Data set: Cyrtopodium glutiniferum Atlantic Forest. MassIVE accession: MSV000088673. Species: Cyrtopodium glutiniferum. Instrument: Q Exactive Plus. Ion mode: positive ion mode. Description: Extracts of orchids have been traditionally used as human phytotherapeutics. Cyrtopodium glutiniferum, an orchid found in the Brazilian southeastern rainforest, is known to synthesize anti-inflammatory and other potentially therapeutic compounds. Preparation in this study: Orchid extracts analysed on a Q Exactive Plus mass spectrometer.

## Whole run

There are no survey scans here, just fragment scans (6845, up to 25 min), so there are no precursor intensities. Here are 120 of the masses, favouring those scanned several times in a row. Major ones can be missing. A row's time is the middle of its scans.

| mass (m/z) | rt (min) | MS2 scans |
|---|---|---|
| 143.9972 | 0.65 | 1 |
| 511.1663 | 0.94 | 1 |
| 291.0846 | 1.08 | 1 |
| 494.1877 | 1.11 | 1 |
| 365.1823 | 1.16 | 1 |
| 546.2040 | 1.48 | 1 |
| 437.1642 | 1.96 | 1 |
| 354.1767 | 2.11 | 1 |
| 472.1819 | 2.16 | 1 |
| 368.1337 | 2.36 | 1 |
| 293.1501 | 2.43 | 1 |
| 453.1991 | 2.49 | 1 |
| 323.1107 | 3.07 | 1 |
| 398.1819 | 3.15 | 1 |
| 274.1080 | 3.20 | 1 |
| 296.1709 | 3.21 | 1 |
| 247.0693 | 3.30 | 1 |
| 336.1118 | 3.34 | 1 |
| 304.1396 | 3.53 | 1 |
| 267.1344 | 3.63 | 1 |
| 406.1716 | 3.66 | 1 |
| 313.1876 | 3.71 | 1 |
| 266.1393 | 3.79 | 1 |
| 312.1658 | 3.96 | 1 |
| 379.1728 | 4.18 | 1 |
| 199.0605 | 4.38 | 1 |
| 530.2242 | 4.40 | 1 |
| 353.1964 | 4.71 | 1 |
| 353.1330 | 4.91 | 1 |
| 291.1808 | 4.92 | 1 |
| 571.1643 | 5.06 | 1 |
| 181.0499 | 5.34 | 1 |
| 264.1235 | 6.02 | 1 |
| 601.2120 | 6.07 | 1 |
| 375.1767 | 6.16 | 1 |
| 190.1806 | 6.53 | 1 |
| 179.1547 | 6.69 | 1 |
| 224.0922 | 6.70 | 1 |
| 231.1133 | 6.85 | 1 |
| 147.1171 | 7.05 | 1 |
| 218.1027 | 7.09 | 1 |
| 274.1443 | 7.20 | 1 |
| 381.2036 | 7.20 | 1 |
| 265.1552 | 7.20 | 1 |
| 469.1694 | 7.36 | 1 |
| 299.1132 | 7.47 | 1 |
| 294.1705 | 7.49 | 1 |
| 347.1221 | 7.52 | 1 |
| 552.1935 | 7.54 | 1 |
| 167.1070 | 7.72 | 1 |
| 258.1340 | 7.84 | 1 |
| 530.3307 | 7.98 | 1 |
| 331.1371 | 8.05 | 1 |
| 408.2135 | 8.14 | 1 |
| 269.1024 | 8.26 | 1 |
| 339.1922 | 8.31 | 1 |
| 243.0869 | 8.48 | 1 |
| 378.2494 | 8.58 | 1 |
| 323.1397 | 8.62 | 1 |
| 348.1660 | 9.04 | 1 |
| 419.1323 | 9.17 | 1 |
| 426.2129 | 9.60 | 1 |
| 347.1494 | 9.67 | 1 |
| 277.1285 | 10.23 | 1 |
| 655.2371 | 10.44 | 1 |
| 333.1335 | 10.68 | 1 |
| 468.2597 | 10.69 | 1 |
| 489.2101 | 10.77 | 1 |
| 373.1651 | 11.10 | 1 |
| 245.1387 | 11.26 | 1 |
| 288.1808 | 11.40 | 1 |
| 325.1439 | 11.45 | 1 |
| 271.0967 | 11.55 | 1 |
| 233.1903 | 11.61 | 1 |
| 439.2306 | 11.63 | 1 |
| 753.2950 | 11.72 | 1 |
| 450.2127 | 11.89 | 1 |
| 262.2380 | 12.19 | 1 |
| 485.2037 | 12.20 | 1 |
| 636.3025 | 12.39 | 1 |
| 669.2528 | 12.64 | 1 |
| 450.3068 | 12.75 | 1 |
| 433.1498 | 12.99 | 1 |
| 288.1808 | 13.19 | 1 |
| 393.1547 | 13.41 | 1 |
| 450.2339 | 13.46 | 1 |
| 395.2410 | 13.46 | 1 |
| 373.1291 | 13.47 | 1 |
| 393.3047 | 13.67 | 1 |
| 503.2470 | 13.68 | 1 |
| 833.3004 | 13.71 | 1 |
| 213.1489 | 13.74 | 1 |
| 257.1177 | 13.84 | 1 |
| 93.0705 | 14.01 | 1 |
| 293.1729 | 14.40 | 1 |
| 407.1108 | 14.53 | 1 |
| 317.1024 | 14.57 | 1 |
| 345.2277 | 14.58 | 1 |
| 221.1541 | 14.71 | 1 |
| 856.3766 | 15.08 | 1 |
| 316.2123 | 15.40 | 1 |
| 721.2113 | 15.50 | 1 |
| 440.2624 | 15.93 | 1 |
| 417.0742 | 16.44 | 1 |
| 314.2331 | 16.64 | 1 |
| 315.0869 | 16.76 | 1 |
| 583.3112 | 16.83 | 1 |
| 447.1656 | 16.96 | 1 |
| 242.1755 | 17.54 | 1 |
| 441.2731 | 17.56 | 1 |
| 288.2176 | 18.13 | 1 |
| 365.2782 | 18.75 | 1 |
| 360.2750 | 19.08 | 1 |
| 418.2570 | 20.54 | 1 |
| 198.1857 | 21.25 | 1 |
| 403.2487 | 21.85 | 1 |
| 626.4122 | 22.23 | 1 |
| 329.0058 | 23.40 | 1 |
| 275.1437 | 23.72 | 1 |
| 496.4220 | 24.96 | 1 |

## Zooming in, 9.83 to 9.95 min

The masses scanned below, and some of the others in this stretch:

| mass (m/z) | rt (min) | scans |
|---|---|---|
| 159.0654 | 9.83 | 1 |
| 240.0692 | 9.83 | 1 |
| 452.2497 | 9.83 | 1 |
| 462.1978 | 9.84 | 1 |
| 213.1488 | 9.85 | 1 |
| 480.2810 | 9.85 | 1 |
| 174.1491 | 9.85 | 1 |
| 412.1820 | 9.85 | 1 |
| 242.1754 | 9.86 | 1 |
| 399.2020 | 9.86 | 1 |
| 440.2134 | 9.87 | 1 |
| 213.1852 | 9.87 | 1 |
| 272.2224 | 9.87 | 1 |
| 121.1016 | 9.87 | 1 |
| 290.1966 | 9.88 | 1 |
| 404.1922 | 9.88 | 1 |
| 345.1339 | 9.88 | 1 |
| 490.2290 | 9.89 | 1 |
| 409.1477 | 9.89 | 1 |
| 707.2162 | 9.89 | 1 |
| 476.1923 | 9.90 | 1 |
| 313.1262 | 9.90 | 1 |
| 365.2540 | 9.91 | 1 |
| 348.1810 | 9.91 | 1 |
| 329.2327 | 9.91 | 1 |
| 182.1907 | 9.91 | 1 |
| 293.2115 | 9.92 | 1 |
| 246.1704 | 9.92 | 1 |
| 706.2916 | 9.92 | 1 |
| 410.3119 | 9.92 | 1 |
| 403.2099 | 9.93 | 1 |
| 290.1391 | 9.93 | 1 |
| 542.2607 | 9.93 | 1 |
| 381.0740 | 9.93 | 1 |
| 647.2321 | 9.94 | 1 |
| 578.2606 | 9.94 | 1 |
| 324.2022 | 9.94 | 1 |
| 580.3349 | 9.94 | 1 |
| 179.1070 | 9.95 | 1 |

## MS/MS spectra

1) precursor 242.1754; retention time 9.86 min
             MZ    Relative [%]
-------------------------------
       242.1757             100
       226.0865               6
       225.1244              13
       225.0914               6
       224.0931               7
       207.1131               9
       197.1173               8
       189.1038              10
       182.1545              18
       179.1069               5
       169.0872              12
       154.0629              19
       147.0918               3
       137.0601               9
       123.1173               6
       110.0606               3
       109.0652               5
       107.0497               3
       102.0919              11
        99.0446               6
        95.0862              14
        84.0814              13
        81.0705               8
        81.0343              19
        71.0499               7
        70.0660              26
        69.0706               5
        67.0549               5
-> Composition C13H24NO3+; not identified further. Confidence 0.98.
Peaks: m/z 242.1757 C13H24NO3+ precursor; m/z 197.1173 C11H17O3+; m/z 182.1545 C11H20NO+; m/z 179.1069 C11H15O2+; m/z 169.0872 C9H13O3+; m/z 154.0629 C8H10O3+•; m/z 123.1173 C9H15+; m/z 109.0652 C7H9O+; m/z 107.0497 C7H7O+; m/z 99.0446 C5H7O2+; m/z 95.0862 C7H11+; m/z 81.0705 C6H9+; m/z 81.0343 C5H5O+; m/z 71.0499 C4H7O+; m/z 69.0706 C5H9+; m/z 67.0549 C5H7+

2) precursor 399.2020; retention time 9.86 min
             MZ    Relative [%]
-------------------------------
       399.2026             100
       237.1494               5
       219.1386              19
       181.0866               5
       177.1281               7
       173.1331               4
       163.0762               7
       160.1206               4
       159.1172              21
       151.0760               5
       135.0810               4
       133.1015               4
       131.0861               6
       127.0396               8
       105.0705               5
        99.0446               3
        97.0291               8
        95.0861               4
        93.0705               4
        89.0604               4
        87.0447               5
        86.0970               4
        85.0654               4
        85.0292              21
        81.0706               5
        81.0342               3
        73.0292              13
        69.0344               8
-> Losses from the precursor: C6H10O5 to 237.1494, C6H12O6 to 219.1386. Small ions: 173.1331 C13H17+, 159.1172 C12H15+, 135.0810 C9H11O+, 133.1015 C10H13+, 131.0861 C10H11+, 127.0396 C6H7O3+, 105.0705 C8H9+, 99.0446 C5H7O2+, 97.0291 C5H5O2+, 95.0861 C7H11+, 93.0705 C7H9+, 89.0604 C4H9O2+, 87.0447 C4H7O2+, 86.0970 C5H12N+, 85.0654 C5H9O+, 85.0292 C4H5O2+, 81.0706 C6H9+, 81.0342 C5H5O+, 73.0292 C3H5O2+, 69.0344 C4H5O+. Commonly read as 89.0604 (polyethylene glycol unit), 86.0970 (leucine or isoleucine immonium), though other structures fit.

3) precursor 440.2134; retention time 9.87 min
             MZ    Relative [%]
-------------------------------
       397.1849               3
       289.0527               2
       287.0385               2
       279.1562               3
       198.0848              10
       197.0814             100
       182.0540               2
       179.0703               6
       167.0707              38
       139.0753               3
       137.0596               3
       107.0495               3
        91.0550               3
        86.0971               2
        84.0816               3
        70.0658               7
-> Likely formula C18H30O11 ([M+NH4]+, ion C18H34NO11+). Confidence 0.79.
Peaks: m/z 197.0814 C10H13O4+; m/z 179.0703 C10H11O3+; m/z 167.0707 C9H11O3+

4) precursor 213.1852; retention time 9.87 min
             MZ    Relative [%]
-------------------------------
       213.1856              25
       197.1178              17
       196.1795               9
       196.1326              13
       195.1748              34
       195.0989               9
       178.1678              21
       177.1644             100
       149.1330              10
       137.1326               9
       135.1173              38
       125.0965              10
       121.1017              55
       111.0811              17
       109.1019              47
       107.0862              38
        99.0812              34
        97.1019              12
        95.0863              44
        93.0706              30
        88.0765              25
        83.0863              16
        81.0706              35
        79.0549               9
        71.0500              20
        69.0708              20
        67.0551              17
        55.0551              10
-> Composition C13H25O2+; not identified further. Confidence 1.00.
Peaks: m/z 213.1856 C13H25O2+ precursor; m/z 195.1748 C13H23O+; m/z 177.1644 C13H21+; m/z 149.1330 C11H17+; m/z 137.1326 C10H17+; m/z 135.1173 C10H15+; m/z 125.0965 C8H13O+; m/z 111.0811 C7H11O+; m/z 109.1019 C8H13+; m/z 107.0862 C8H11+; m/z 99.0812 C6H11O+; m/z 97.1019 C7H13+; m/z 95.0863 C7H11+; m/z 93.0706 C7H9+; m/z 83.0863 C6H11+; m/z 81.0706 C6H9+; m/z 79.0549 C6H7+; m/z 71.0500 C4H7O+; m/z 69.0708 C5H9+; m/z 67.0551 C5H7+; m/z 55.0551 C4H7+

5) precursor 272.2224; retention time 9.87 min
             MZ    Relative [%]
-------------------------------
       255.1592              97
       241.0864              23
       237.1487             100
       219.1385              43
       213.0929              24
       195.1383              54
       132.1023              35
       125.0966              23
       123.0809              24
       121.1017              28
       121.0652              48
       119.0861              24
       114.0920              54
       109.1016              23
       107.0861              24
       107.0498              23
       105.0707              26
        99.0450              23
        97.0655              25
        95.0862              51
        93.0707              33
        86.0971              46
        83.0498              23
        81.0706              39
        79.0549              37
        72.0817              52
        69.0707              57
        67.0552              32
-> Best ion formula, uncertain: C15H30NO3+. Confidence 0.83.
Peaks: m/z 195.1383 C12H19O2+; m/z 125.0966 C8H13O+; m/z 123.0809 C8H11O+; m/z 121.1017 C9H13+; m/z 121.0652 C8H9O+; m/z 119.0861 C9H11+; m/z 109.1016 C8H13+; m/z 107.0861 C8H11+; m/z 107.0498 C7H7O+; m/z 105.0707 C8H9+; m/z 99.0450 C5H7O2+; m/z 97.0655 C6H9O+; m/z 95.0862 C7H11+; m/z 93.0707 C7H9+; m/z 83.0498 C5H7O+; m/z 81.0706 C6H9+; m/z 79.0549 C6H7+; m/z 69.0707 C5H9+; m/z 67.0552 C5H7+

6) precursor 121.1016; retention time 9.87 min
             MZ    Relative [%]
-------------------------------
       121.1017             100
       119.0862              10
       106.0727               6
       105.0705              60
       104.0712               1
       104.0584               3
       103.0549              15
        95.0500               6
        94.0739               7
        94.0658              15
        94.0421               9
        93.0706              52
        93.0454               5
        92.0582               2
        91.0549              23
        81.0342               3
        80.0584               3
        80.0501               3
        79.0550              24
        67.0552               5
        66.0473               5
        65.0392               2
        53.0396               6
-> Composition C9H13+; not identified further. Confidence 0.96.
Peaks: m/z 121.1017 C9H13+ precursor; m/z 105.0705 C8H9+; m/z 93.0706 C7H9+; m/z 91.0549 C7H7+; m/z 79.0550 C6H7+; m/z 67.0552 C5H7+; m/z 53.0396 C4H5+

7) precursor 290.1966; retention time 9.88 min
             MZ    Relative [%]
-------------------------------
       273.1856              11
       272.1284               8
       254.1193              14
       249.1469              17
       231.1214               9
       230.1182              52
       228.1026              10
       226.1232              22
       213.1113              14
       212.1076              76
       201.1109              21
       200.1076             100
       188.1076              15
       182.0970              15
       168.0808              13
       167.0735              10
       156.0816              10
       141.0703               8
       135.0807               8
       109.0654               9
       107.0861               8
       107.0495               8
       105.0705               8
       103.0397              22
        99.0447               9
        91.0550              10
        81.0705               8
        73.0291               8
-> Small ions: 103.0397 C4H7O3+, 99.0447 C5H7O2+, 81.0705 C6H9+, 73.0291 C3H5O2+.

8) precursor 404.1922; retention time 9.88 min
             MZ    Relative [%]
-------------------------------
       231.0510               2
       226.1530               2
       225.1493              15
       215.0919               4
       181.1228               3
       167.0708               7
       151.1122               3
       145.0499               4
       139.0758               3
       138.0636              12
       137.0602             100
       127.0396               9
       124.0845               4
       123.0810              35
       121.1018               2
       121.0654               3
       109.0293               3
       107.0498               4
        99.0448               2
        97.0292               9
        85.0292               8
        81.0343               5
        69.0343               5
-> Likely formula C18H26O9 ([M+NH4]+, ion C18H30NO9+). Confidence 0.94.
Peaks: m/z 225.1493 C13H21O3+; m/z 215.0919 C10H15O5+; m/z 167.0708 C9H11O3+; m/z 145.0499 C6H9O4+; m/z 137.0602 C8H9O2+; m/z 127.0396 C6H7O3+; m/z 123.0810 C8H11O+; m/z 97.0292 C5H5O2+; m/z 85.0292 C4H5O2+; m/z 81.0343 C5H5O+; m/z 69.0343 C4H5O+

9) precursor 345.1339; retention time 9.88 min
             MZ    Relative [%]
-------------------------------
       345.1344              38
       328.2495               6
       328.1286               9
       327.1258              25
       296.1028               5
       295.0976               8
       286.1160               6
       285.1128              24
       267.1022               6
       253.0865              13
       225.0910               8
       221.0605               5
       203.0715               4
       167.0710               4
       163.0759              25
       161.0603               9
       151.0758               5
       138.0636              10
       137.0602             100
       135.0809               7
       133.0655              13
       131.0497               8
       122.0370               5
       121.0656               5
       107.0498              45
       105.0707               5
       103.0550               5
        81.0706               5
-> Likely formula C19H20O6 ([M+H]+, ion C19H21O6+). Confidence 0.77.
Peaks: m/z 345.1344 C19H21O6+ precursor; m/z 295.0976 C18H15O4+; m/z 285.1128 C17H17O4+; m/z 267.1022 C17H15O3+; m/z 253.0865 C16H13O3+; m/z 167.0710 C9H11O3+; m/z 163.0759 C10H11O2+; m/z 161.0603 C10H9O2+; m/z 151.0758 C9H11O2+; m/z 137.0602 C8H9O2+; m/z 135.0809 C9H11O+; m/z 133.0655 C9H9O+; m/z 131.0497 C9H7O+; m/z 121.0656 C8H9O+; m/z 107.0498 C7H7O+; m/z 105.0707 C8H9+; m/z 103.0550 C8H7+; m/z 81.0706 C6H9+

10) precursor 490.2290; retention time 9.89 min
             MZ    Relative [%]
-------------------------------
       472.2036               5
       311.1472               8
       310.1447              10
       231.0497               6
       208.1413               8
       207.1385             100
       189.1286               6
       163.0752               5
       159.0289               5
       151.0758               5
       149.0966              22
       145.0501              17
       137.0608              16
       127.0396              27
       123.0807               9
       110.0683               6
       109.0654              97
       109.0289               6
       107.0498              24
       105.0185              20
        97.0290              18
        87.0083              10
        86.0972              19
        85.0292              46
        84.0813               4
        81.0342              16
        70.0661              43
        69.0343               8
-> Composition C22H36NO11+; not identified further. Confidence 0.98.
Peaks: m/z 310.1447 C19H20NO3+; m/z 207.1385 C13H19O2+; m/z 189.1286 C13H17O+; m/z 159.0289 C6H7O5+; m/z 151.0758 C9H11O2+; m/z 149.0966 C10H13O+; m/z 145.0501 C6H9O4+; m/z 137.0608 C8H9O2+; m/z 127.0396 C6H7O3+; m/z 123.0807 C8H11O+; m/z 109.0654 C7H9O+; m/z 109.0289 C6H5O2+; m/z 107.0498 C7H7O+; m/z 105.0185 C3H5O4+; m/z 97.0290 C5H5O2+; m/z 87.0083 C3H3O3+; m/z 85.0292 C4H5O2+; m/z 81.0342 C5H5O+; m/z 69.0343 C4H5O+

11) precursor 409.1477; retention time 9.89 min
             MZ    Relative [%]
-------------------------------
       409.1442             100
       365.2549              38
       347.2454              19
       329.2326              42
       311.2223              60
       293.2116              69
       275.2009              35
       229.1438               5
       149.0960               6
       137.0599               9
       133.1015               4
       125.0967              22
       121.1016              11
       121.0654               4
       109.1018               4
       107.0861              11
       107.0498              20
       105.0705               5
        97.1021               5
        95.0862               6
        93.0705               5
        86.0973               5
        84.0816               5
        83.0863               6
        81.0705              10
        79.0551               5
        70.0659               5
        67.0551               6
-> Appears at about the same time as scan 8, and together they fit one molecule, C18H26O9, as [M+NH4]+ there and [M+Na]+ here. That would make the ion C18H26NaO9+.

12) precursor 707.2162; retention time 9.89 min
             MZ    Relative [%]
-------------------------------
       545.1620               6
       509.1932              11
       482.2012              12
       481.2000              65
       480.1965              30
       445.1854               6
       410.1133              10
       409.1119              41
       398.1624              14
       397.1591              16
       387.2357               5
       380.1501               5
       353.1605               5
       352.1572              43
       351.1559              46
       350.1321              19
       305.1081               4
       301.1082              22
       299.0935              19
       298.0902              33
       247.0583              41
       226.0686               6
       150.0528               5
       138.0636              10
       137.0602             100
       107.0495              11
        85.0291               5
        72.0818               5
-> Likely formula C31H40O17 ([M+Na]+, ion C31H40NaO17+). A better scan would help confirm this. Confidence 0.82.
Peaks: m/z 445.1854 C22H30NaO8+; m/z 409.1119 C17H22NaO10+; m/z 350.1321 C25H18O2+•; m/z 301.1082 C17H17O5+; m/z 299.0935 C17H15O5+; m/z 247.0583 C11H12NaO5+; m/z 137.0602 C8H9O2+; m/z 107.0495 C7H7O+; m/z 85.0291 C4H5O2+

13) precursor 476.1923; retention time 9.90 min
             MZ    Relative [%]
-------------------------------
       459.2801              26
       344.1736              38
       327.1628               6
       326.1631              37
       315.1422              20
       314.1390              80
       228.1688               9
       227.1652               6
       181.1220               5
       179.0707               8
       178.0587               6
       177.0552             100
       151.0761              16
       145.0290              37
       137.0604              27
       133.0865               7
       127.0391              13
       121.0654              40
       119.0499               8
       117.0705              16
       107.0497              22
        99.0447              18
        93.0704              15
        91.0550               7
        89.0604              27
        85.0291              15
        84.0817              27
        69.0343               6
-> Losses from the precursor: C6H10O5 to 314.1390. Small ions: 151.0761 C9H11O2+, 137.0604 C8H9O2+, 133.0865 C6H13O3+, 121.0654 C8H9O+, 117.0705 C9H9+, 107.0497 C7H7O+, 99.0447 C5H7O2+, 93.0704 C7H9+, 91.0550 C7H7+, 89.0604 C4H9O2+, 85.0291 C4H5O2+, 84.0817 C5H10N+, 69.0343 C4H5O+. Commonly read as 89.0604 (polyethylene glycol unit), 84.0817 (lysine or pipecolate immonium), though other structures fit.

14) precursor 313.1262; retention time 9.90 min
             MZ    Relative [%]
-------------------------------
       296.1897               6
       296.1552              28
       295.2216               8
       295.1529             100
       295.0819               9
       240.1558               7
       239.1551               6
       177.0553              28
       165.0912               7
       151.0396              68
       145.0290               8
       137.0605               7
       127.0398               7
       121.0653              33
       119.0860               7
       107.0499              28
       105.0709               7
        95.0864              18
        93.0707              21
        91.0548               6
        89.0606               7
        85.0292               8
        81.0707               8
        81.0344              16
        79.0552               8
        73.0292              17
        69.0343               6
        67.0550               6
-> Best ion formula, uncertain: C13H22NaO7+. This ion alone may not settle the call. Confidence 0.54.
Peaks: m/z 177.0553 C10H9O3+; m/z 165.0912 C10H13O2+; m/z 151.0396 C8H7O3+; m/z 145.0290 C9H5O2+; m/z 137.0605 C8H9O2+; m/z 127.0398 C6H7O3+; m/z 121.0653 C8H9O+; m/z 119.0860 C9H11+; m/z 107.0499 C7H7O+; m/z 105.0709 C8H9+; m/z 95.0864 C7H11+; m/z 93.0707 C7H9+; m/z 91.0548 C7H7+; m/z 89.0606 C4H9O2+; m/z 85.0292 C4H5O2+; m/z 81.0707 C6H9+; m/z 81.0344 C5H5O+; m/z 79.0552 C6H7+; m/z 73.0292 C3H5O2+; m/z 69.0343 C4H5O+; m/z 67.0550 C5H7+

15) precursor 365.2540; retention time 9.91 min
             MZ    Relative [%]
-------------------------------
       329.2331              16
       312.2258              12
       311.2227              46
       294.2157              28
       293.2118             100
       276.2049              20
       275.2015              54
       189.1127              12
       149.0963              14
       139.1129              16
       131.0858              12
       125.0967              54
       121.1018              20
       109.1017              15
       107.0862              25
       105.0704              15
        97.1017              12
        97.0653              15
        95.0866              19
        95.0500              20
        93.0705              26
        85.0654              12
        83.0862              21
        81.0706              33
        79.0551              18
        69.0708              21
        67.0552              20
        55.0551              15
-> Likely formula C18H36O7 ([M+H]+, ion C18H37O7+). Confidence 0.99. Likely class: Fatty Acyls.
Peaks: m/z 329.2331 C18H33O5+; m/z 311.2227 C18H31O4+; m/z 293.2118 C18H29O3+; m/z 275.2015 C18H27O2+; m/z 189.1127 C9H17O4+; m/z 149.0963 C10H13O+; m/z 139.1129 C9H15O+; m/z 131.0858 C10H11+; m/z 125.0967 C8H13O+; m/z 121.1018 C9H13+; m/z 109.1017 C8H13+; m/z 107.0862 C8H11+; m/z 105.0704 C8H9+; m/z 97.1017 C7H13+; m/z 97.0653 C6H9O+; m/z 95.0866 C7H11+; m/z 95.0500 C6H7O+; m/z 93.0705 C7H9+; m/z 85.0654 C5H9O+; m/z 83.0862 C6H11+; m/z 81.0706 C6H9+; m/z 79.0551 C6H7+; m/z 69.0708 C5H9+; m/z 67.0552 C5H7+; m/z 55.0551 C4H7+
Chance of each structure for C18H36O7 [M+H]+: 0.10 9,10,12,13,18-pentahydroxyoctadecanoic acid, O=C(O)CCCCCCCC(O)C(O)CC(O)C(O)CCCCCO; 0.90 something else

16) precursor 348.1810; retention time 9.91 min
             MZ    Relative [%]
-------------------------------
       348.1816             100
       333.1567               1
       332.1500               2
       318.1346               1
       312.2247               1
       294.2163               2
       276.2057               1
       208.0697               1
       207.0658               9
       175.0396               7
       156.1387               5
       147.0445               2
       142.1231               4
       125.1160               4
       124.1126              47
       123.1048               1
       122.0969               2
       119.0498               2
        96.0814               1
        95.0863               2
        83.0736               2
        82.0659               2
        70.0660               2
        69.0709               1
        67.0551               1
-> Likely formula C19H25NO5 ([M+H]+, ion C19H26NO5+). Confidence 0.99. Likely class: Cinnamic acids and derivatives.
Peaks: m/z 348.1816 C19H26NO5+ precursor; m/z 332.1500 C18H22NO5+; m/z 207.0658 C11H11O4+; m/z 175.0396 C10H7O3+; m/z 156.1387 C9H18NO+; m/z 147.0445 C9H7O2+; m/z 142.1231 C8H16NO+; m/z 124.1126 C8H14N+; m/z 122.0969 C8H12N+; m/z 119.0498 C8H7O+; m/z 95.0863 C7H11+; m/z 82.0659 C5H8N+; m/z 70.0660 C4H8N+
Chance of each structure for C19H25NO5 [M+H]+: 0.16 COc1cc(C=CC(=O)OCC2CCN3CCCC23)cc(OC)c1O (in silico); 0.84 something else

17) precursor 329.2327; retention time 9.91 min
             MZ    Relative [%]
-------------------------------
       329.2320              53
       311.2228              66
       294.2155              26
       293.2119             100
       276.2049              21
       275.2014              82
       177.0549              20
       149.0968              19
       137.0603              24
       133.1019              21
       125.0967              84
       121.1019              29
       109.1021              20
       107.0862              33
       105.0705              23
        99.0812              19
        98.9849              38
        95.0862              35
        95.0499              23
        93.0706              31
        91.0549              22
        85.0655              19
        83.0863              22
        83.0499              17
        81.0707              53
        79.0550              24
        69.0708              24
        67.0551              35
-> Losses from the precursor: H2O to 311.2228, 2 H2O to 293.2119, 3 H2O to 275.2014. Small ions: 125.0967 C8H13O+, 121.1019 C9H13+, 109.1021 C8H13+, 107.0862 C8H11+, 105.0705 C8H9+, 99.0812 C6H11O+, 95.0862 C7H11+, 95.0499 C6H7O+, 93.0706 C7H9+, 91.0549 C7H7+, 85.0655 C5H9O+, 83.0863 C6H11+, 83.0499 C5H7O+, 81.0707 C6H9+, 79.0550 C6H7+, 67.0551 C5H7+. Commonly read as 91.0549 (benzyl or tropylium), though other structures fit.

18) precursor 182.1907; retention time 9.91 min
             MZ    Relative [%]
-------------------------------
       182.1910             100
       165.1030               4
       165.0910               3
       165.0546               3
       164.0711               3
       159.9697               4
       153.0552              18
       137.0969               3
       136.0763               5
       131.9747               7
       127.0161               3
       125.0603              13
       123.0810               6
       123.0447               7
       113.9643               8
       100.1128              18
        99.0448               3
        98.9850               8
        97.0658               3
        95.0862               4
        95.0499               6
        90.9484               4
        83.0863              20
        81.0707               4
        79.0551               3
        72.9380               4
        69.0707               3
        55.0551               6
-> Composition C12H24N+; not identified further.

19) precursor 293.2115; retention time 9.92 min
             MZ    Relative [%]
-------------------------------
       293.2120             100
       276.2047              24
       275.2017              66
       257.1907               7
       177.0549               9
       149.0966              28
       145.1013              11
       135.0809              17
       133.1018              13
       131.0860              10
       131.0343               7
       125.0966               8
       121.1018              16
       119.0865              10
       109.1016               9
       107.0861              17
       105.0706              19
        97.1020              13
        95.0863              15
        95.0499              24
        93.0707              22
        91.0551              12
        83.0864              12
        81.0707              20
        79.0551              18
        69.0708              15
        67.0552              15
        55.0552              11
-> Composition C18H29O3+; not identified further. Confidence 0.99.
Peaks: m/z 293.2120 C18H29O3+ precursor; m/z 275.2017 C18H27O2+; m/z 257.1907 C18H25O+; m/z 149.0966 C10H13O+; m/z 145.1013 C11H13+; m/z 135.0809 C9H11O+; m/z 133.1018 C10H13+; m/z 131.0860 C10H11+; m/z 125.0966 C8H13O+; m/z 121.1018 C9H13+; m/z 119.0865 C9H11+; m/z 109.1016 C8H13+; m/z 107.0861 C8H11+; m/z 105.0706 C8H9+; m/z 97.1020 C7H13+; m/z 95.0863 C7H11+; m/z 95.0499 C6H7O+; m/z 93.0707 C7H9+; m/z 91.0551 C7H7+; m/z 83.0864 C6H11+; m/z 81.0707 C6H9+; m/z 79.0551 C6H7+; m/z 69.0708 C5H9+; m/z 67.0552 C5H7+; m/z 55.0552 C4H7+

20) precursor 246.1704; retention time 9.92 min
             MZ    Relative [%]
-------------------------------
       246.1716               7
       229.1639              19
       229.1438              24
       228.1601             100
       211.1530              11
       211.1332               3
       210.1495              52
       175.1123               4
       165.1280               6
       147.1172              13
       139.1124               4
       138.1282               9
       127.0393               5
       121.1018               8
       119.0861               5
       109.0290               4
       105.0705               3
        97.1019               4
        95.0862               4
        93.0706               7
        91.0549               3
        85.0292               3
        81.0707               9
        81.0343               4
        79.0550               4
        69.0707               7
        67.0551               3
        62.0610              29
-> Composition C12H24NO4+; not identified further. Confidence 1.00.
Peaks: m/z 246.1716 C12H24NO4+ precursor; m/z 229.1438 C12H21O4+; m/z 228.1601 C12H22NO3+; m/z 210.1495 C12H20NO2+; m/z 165.1280 C11H17O+; m/z 147.1172 C11H15+; m/z 138.1282 C9H16N+; m/z 127.0393 C6H7O3+; m/z 121.1018 C9H13+; m/z 119.0861 C9H11+; m/z 97.1019 C7H13+; m/z 93.0706 C7H9+; m/z 81.0707 C6H9+; m/z 81.0343 C5H5O+; m/z 69.0707 C5H9+; m/z 62.0610 C2H8NO+

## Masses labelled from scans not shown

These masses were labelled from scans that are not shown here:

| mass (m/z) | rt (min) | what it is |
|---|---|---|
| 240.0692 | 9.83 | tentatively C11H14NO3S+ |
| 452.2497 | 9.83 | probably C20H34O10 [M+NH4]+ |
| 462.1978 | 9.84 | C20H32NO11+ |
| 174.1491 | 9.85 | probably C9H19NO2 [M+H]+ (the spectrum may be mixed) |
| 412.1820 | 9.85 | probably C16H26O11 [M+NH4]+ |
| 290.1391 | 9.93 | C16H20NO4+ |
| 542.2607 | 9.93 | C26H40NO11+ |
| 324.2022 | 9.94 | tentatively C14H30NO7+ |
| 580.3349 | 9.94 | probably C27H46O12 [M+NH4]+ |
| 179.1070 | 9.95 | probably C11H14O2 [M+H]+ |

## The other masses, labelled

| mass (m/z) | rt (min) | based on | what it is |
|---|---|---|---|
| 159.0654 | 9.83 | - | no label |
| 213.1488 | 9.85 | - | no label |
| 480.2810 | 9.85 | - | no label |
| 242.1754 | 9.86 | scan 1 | C13H24NO3+ |
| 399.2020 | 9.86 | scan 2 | no label |
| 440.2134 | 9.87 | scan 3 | probably C18H30O11 [M+NH4]+ |
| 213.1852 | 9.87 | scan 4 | C13H25O2+ |
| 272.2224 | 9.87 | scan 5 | tentatively C15H30NO3+ |
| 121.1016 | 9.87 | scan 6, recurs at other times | C9H13+ (perhaps background, or a peak's tail) |
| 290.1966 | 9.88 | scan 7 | no label |
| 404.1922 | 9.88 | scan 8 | probably C18H26O9 [M+NH4]+ |
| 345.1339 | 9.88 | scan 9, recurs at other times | probably C19H20O6 [M+H]+ (perhaps background, or a peak's tail) |
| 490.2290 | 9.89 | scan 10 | C22H36NO11+ |
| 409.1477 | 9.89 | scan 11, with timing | probably [M+Na]+ of the molecule that gives 404.1922 (C18H26O9) |
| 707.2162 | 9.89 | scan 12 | probably C31H40O17 [M+Na]+ |
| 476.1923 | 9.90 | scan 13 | no label |
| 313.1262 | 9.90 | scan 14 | tentatively C13H22NaO7+ |
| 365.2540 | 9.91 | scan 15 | probably C18H36O7 [M+H]+ |
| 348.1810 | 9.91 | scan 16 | probably C19H25NO5 [M+H]+ |
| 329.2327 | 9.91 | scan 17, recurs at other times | no label (perhaps background, or a peak's tail) |
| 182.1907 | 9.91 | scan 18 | probably C12H24N+ |
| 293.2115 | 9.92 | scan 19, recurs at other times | C18H29O3+ (perhaps background, or a peak's tail) |
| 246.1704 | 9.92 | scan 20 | C12H24NO4+ |
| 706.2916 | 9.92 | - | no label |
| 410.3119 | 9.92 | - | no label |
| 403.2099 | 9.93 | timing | probably [M+K]+ of the molecule that gives 365.2540 (C18H36O7) |
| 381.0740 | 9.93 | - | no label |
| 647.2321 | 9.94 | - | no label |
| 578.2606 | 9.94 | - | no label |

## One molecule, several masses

- At 9.88 min, 2 masses probably come from one molecule, C18H26O9: 404.1922 [M+NH4]+ and 409.1477 [M+Na]+.
- At 9.91 min, 2 masses probably come from one molecule, C18H36O7: 365.2540 [M+H]+ and 403.2099 [M+K]+.